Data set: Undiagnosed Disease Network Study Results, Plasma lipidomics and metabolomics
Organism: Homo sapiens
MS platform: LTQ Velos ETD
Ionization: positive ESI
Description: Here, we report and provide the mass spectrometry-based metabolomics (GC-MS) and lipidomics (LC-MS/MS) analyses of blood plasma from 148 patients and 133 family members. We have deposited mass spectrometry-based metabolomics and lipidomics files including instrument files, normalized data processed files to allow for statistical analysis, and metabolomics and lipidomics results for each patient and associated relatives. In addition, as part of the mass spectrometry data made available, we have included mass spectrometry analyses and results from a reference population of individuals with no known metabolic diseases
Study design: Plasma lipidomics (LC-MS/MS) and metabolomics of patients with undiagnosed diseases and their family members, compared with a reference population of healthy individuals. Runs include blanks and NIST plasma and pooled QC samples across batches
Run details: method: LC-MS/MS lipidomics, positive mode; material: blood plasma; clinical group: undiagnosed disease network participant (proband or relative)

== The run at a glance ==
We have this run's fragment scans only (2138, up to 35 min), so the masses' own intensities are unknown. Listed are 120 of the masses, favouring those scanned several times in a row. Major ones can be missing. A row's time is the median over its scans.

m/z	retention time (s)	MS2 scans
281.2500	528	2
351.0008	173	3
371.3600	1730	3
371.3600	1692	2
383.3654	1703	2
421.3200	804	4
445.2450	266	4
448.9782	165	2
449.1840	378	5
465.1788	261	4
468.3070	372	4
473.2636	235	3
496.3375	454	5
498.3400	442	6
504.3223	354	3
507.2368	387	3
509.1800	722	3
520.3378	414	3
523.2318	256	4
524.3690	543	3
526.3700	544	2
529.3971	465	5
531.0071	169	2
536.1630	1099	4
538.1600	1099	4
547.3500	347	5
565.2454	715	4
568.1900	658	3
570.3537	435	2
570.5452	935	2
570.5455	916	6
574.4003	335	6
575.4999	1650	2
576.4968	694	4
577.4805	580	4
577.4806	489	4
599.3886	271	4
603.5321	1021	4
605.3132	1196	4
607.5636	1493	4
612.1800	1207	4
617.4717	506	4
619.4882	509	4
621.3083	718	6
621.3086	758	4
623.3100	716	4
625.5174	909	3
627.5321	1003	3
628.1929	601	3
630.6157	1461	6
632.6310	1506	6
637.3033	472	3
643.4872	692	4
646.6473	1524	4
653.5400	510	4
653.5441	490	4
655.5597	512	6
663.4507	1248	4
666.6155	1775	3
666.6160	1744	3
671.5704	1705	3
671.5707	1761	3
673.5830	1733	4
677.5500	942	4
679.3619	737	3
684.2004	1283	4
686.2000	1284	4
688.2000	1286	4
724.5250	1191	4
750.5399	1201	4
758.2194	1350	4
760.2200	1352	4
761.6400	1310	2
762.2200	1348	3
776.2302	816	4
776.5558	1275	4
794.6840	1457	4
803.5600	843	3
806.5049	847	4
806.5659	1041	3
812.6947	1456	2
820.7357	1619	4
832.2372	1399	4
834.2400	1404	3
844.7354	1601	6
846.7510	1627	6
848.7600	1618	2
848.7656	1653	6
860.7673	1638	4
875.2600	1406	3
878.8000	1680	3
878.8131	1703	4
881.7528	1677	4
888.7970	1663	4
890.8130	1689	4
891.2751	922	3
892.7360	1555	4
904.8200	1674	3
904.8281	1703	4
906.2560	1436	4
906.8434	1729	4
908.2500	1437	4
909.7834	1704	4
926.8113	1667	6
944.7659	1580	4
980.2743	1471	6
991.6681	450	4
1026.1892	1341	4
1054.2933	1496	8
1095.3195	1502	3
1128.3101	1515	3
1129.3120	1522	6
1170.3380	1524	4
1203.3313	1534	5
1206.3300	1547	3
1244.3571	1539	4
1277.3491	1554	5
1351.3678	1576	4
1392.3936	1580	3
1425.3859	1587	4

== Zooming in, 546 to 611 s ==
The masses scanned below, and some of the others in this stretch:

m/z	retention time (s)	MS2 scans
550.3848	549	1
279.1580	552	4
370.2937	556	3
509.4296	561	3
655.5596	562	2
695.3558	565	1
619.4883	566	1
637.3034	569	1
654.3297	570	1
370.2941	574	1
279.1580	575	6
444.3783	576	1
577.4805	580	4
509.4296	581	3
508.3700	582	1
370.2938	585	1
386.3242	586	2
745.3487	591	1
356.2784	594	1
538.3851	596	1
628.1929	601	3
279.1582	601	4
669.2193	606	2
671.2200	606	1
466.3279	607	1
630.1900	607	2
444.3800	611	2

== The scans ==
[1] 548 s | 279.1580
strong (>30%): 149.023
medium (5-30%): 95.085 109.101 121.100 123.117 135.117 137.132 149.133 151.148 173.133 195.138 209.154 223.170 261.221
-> Ion C16H23O4+, likely [M+H]+ of C16H22O4; structure open. Confidence 0.99. Likely class: Benzene and substituted derivatives.
Peak formulas, by exact mass:
  209.154: C13H21O2+ (loss of C3H2O2)
  195.138: C12H19O2+ (loss of C4H4O2)
  173.133: C13H17+ (loss of C3H6O4)
  151.148: C11H19+ (loss of C5H4O4)
  149.133: C11H17+ (loss of C5H6O4)
  149.023: C8H5O3+ (loss of C8H18O)
  137.132: C10H17+ (loss of C6H6O4)
  135.117: C10H15+ (loss of C6H8O4)
  123.117: C9H15+ (loss of C7H8O4)
  121.100: C9H13+ (loss of C7H10O4)
  109.101: C8H13+ (loss of C8H10O4)
  95.085: C7H11+ (loss of C9H12O4)

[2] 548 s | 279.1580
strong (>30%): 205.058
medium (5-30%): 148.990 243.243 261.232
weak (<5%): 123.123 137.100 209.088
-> Ion formula C16H23O4+; adduct and structure open. A better scan would help confirm this. Much of the strong signal is not assigned to this ion.

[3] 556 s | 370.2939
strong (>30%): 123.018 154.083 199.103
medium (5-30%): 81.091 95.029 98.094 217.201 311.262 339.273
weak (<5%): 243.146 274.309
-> Tentative composition C21H40NO4+. A better scan would help confirm this. Much of the strong signal is not assigned to this ion.

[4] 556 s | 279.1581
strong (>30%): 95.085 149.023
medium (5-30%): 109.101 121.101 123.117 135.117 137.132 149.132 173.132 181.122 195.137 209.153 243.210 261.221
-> Ion C16H23O4+, likely [M+H]+ of C16H22O4; structure open. Confidence 0.98. Likely class: Benzene and substituted derivatives.
Peak formulas, by exact mass:
  209.153: C13H21O2+ (loss of C3H2O2)
  195.137: C12H19O2+ (loss of C4H4O2)
  181.122: C11H17O2+ (loss of C5H6O2)
  173.132: C13H17+ (loss of C3H6O4)
  149.132: C11H17+ (loss of C5H6O4)
  149.023: C8H5O3+ (loss of C8H18O)
  137.132: C10H17+ (loss of C6H6O4)
  135.117: C10H15+ (loss of C6H8O4)
  123.117: C9H15+ (loss of C7H8O4)
  121.101: C9H13+ (loss of C7H10O4)
  109.101: C8H13+ (loss of C8H10O4)
  95.085: C7H11+ (loss of C9H12O4)

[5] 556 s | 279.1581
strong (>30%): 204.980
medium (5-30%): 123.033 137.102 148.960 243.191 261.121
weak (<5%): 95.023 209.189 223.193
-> Ion formula C16H23O4+; adduct and structure open. A better scan would help confirm this. Much of the strong signal is not assigned to this ion.

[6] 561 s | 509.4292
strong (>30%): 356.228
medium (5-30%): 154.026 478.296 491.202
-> Tentative composition C30H57N2O4+. A better scan would help confirm this.

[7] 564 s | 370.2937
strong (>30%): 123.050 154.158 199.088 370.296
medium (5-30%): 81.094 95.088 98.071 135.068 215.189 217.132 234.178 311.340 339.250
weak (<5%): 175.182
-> Tentative composition C21H40NO4+.

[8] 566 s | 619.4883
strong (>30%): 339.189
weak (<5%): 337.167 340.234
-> Tentative composition C36H68NaO6+. A better scan would help confirm this. Much of the strong signal is not assigned to this ion.

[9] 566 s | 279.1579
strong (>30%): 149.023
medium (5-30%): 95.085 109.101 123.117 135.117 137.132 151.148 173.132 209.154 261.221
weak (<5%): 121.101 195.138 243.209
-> Ion C16H23O4+, likely [M+H]+ of C16H22O4; structure open. Confidence 0.90. Likely class: Benzene and substituted derivatives.
Peak formulas, by exact mass:
  209.154: C13H21O2+ (loss of C3H2O2)
  195.138: C12H19O2+ (loss of C4H4O2)
  173.132: C13H17+ (loss of C3H6O4)
  151.148: C11H19+ (loss of C5H4O4)
  149.023: C8H5O3+ (loss of C8H18O)
  137.132: C10H17+ (loss of C6H6O4)
  135.117: C10H15+ (loss of C6H8O4)
  123.117: C9H15+ (loss of C7H8O4)
  121.101: C9H13+ (loss of C7H10O4)
  109.101: C8H13+ (loss of C8H10O4)
  95.085: C7H11+ (loss of C9H12O4)

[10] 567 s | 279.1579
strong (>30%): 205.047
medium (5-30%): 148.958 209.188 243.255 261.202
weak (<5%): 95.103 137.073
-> Ion formula C16H23O4+; adduct and structure open. A better scan would help confirm this. Much of the strong signal is not assigned to this ion.

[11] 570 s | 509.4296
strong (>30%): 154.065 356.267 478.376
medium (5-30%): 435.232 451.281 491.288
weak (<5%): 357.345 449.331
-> Tentative composition C30H57N2O4+. A better scan would help confirm this. Confidence 0.79.
Peak formulas, by exact mass:
  154.065: C11H8N+
Candidates for C30H56N2O4 [M+H]+, with the chance of each:
  Bis(1,2,2,6,6-pentamethyl-4-piperidyl) sebacate, CN1C(C)(C)CC(OC(=O)CCCCCCCCC(=O)OC2CC(C)(C)N(C)C(C)(C)C2)CC1(C)C, p=37%
  bis(1,2,2,5,5-pentamethylpiperidin-4-yl) decanedioate, CN1CC(C)(C)C(OC(=O)CCCCCCCCC(=O)OC2CC(C)(C)N(C)CC2(C)C)CC1(C)C, p=5%
  CN1C(OC(=O)C(CCCCCCCC(=O)O)C2CCC(C)(C)C(C)(C)N2C)CCC(C)(C)C1(C)C, p=4%
  CN1CCC(OC(=O)C(CCCCCCCC(=O)O)C2CCN(C)C(C)(C)C2(C)C)C(C)(C)C1(C)C, p=4%
  other, p=50%

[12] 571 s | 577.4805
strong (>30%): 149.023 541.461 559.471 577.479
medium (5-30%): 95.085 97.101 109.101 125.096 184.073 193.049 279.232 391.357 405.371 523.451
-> Ion C36H65O5+, likely [M+H]+ of C36H64O5; structure open. Confidence 0.82.
Peak formulas, by exact mass:
  577.479: C36H65O5+ (precursor)
  559.471: C36H63O4+ (loss of H2O)
  541.461: C36H61O3+ (loss of 2 H2O)
  523.451: C36H59O2+ (loss of 3 H2O)
  405.371: C27H49O2+ (loss of C9H16O3)
  391.357: C26H47O2+ (loss of C10H18O3)
  279.232: C18H31O2+
  193.049: C10H9O4+
  149.023: C8H5O3+
  125.096: C8H13O+
  109.101: C8H13+
  97.101: C7H13+
  95.085: C7H11+

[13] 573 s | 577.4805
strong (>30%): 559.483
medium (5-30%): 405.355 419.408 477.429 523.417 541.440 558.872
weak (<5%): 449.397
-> Tentative composition C36H65O5+. A better scan would help confirm this. Much of the strong signal is not assigned to this ion.

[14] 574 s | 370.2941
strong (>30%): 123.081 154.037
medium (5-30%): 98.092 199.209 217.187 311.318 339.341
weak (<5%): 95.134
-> Tentative composition C21H40NO4+. A better scan would help confirm this.

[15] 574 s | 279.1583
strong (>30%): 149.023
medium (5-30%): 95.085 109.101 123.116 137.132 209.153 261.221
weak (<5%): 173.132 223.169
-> Ion C16H23O4+, likely [M+H]+ of C16H22O4; structure open. Confidence 0.92. Likely class: Benzene and substituted derivatives.
Peak formulas, by exact mass:
  223.169: C14H23O2+ (loss of C2O2)
  209.153: C13H21O2+ (loss of C3H2O2)
  173.132: C13H17+ (loss of C3H6O4)
  149.023: C8H5O3+ (loss of C8H18O)
  137.132: C10H17+ (loss of C6H6O4)
  123.116: C9H15+ (loss of C7H8O4)
  109.101: C8H13+ (loss of C8H10O4)
  95.085: C7H11+ (loss of C9H12O4)

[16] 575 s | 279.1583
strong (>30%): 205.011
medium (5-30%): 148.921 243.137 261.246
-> Ion formula C16H23O4+; adduct and structure open. A better scan would help confirm this. Much of the strong signal is not assigned to this ion.

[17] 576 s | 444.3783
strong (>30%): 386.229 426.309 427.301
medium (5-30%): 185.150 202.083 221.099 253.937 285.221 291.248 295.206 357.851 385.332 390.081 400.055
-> Tentative composition C24H50N3O4+. A better scan would help confirm this. Much of the strong signal is not assigned to this ion.

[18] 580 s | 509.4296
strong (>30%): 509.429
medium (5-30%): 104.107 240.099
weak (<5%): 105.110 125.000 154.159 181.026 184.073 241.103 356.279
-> Low-mass fragments fit 154.159 C10H20N+, 104.107 C5H14NO+. No formula scored well. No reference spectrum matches.

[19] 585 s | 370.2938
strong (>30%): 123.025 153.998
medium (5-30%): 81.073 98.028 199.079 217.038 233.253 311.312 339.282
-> Tentative composition C21H40NO4+. Much of the strong signal is not assigned to this ion.

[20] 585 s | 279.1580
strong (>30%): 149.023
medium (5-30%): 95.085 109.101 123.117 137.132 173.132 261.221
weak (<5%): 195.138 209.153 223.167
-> Ion C16H23O4+, likely [M+H]+ of C16H22O4; structure open. Confidence 0.94. Likely class: Benzene and substituted derivatives.
Peak formulas, by exact mass:
  209.153: C13H21O2+ (loss of C3H2O2)
  195.138: C12H19O2+ (loss of C4H4O2)
  173.132: C13H17+ (loss of C3H6O4)
  149.023: C8H5O3+ (loss of C8H18O)
  137.132: C10H17+ (loss of C6H6O4)
  123.117: C9H15+ (loss of C7H8O4)
  109.101: C8H13+ (loss of C8H10O4)
  95.085: C7H11+ (loss of C9H12O4)

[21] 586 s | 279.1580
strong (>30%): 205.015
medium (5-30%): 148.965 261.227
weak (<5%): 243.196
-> Ion formula C16H23O4+; adduct and structure open. A better scan would help confirm this. Much of the strong signal is not assigned to this ion.

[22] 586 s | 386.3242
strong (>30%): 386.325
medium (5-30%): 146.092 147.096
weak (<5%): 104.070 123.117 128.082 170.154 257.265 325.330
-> Tentative composition C22H44NO4+. A better scan would help confirm this.

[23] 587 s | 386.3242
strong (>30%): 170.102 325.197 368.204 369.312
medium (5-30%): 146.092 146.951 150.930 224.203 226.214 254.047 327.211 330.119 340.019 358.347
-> Tentative composition C22H44NO4+. A better scan would help confirm this. Much of the strong signal is not assigned to this ion.

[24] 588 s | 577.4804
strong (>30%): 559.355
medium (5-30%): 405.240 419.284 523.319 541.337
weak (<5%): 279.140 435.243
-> Tentative composition C36H65O5+. A better scan would help confirm this. Much of the strong signal is not assigned to this ion.

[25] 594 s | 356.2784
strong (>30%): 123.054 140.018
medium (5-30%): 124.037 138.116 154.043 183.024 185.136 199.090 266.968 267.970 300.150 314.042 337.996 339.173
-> Tentative composition C20H38NO4+. A better scan would help confirm this.

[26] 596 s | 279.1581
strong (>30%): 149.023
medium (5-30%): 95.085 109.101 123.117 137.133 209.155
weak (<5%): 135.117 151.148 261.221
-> Ion C16H23O4+, likely [M+H]+ of C16H22O4; structure open. Confidence 0.94. Likely class: Benzene and substituted derivatives.
Peak formulas, by exact mass:
  151.148: C11H19+ (loss of C5H4O4)
  149.023: C8H5O3+ (loss of C8H18O)
  137.133: C10H17+ (loss of C6H6O4)
  135.117: C10H15+ (loss of C6H8O4)
  123.117: C9H15+ (loss of C7H8O4)
  109.101: C8H13+ (loss of C8H10O4)
  95.085: C7H11+ (loss of C9H12O4)

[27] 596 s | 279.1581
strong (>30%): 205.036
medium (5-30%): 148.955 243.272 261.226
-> Ion formula C16H23O4+; adduct and structure open. A better scan would help confirm this. Much of the strong signal is not assigned to this ion.

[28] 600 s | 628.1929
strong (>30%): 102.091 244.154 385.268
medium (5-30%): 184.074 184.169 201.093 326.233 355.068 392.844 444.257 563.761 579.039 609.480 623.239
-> Reads as siloxane background ion. A better scan would help confirm this. Confidence 0.93.

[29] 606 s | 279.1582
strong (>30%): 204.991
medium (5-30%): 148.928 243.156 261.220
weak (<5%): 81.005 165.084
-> Ion formula C16H23O4+; adduct and structure open. A better scan would help confirm this. Much of the strong signal is not assigned to this ion.

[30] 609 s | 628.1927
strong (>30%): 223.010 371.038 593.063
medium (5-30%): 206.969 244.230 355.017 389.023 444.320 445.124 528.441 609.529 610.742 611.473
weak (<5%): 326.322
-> Reads as siloxane background ion. A better scan would help confirm this. Confidence 0.93.

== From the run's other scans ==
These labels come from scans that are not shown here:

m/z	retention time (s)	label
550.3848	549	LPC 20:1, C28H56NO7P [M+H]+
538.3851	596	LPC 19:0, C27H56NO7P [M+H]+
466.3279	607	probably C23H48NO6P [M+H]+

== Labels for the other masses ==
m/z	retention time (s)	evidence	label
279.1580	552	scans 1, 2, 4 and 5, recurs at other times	probably C16H22O4 [M+H]+ (perhaps background, or a peak's tail)
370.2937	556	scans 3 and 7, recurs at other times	tentatively C21H40NO4+ (the spectrum may be mixed) (perhaps background, or a peak's tail)
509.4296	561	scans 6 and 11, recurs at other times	tentatively C30H57N2O4+ (perhaps background, or a peak's tail)
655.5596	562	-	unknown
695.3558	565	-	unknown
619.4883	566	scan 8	tentatively C36H68NaO6+ (the spectrum may be mixed)
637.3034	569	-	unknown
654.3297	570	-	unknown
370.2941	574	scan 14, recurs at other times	tentatively C21H40NO4+ (perhaps background, or a peak's tail)
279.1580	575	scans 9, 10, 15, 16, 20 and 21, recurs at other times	probably C16H22O4 [M+H]+ (perhaps background, or a peak's tail)
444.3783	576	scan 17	tentatively C24H50N3O4+ (the spectrum may be mixed)
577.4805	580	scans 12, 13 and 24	probably C36H64O5 [M+H]+
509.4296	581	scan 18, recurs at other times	unknown (perhaps background, or a peak's tail)
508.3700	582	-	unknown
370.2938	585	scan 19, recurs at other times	tentatively C21H40NO4+ (the spectrum may be mixed) (perhaps background, or a peak's tail)
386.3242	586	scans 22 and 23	tentatively C22H44NO4+
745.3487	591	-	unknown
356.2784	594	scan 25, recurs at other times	tentatively C20H38NO4+ (perhaps background, or a peak's tail)
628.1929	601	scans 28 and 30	probably a siloxane background ion
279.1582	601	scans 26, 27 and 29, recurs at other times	probably C16H22O4 [M+H]+ (perhaps background, or a peak's tail)
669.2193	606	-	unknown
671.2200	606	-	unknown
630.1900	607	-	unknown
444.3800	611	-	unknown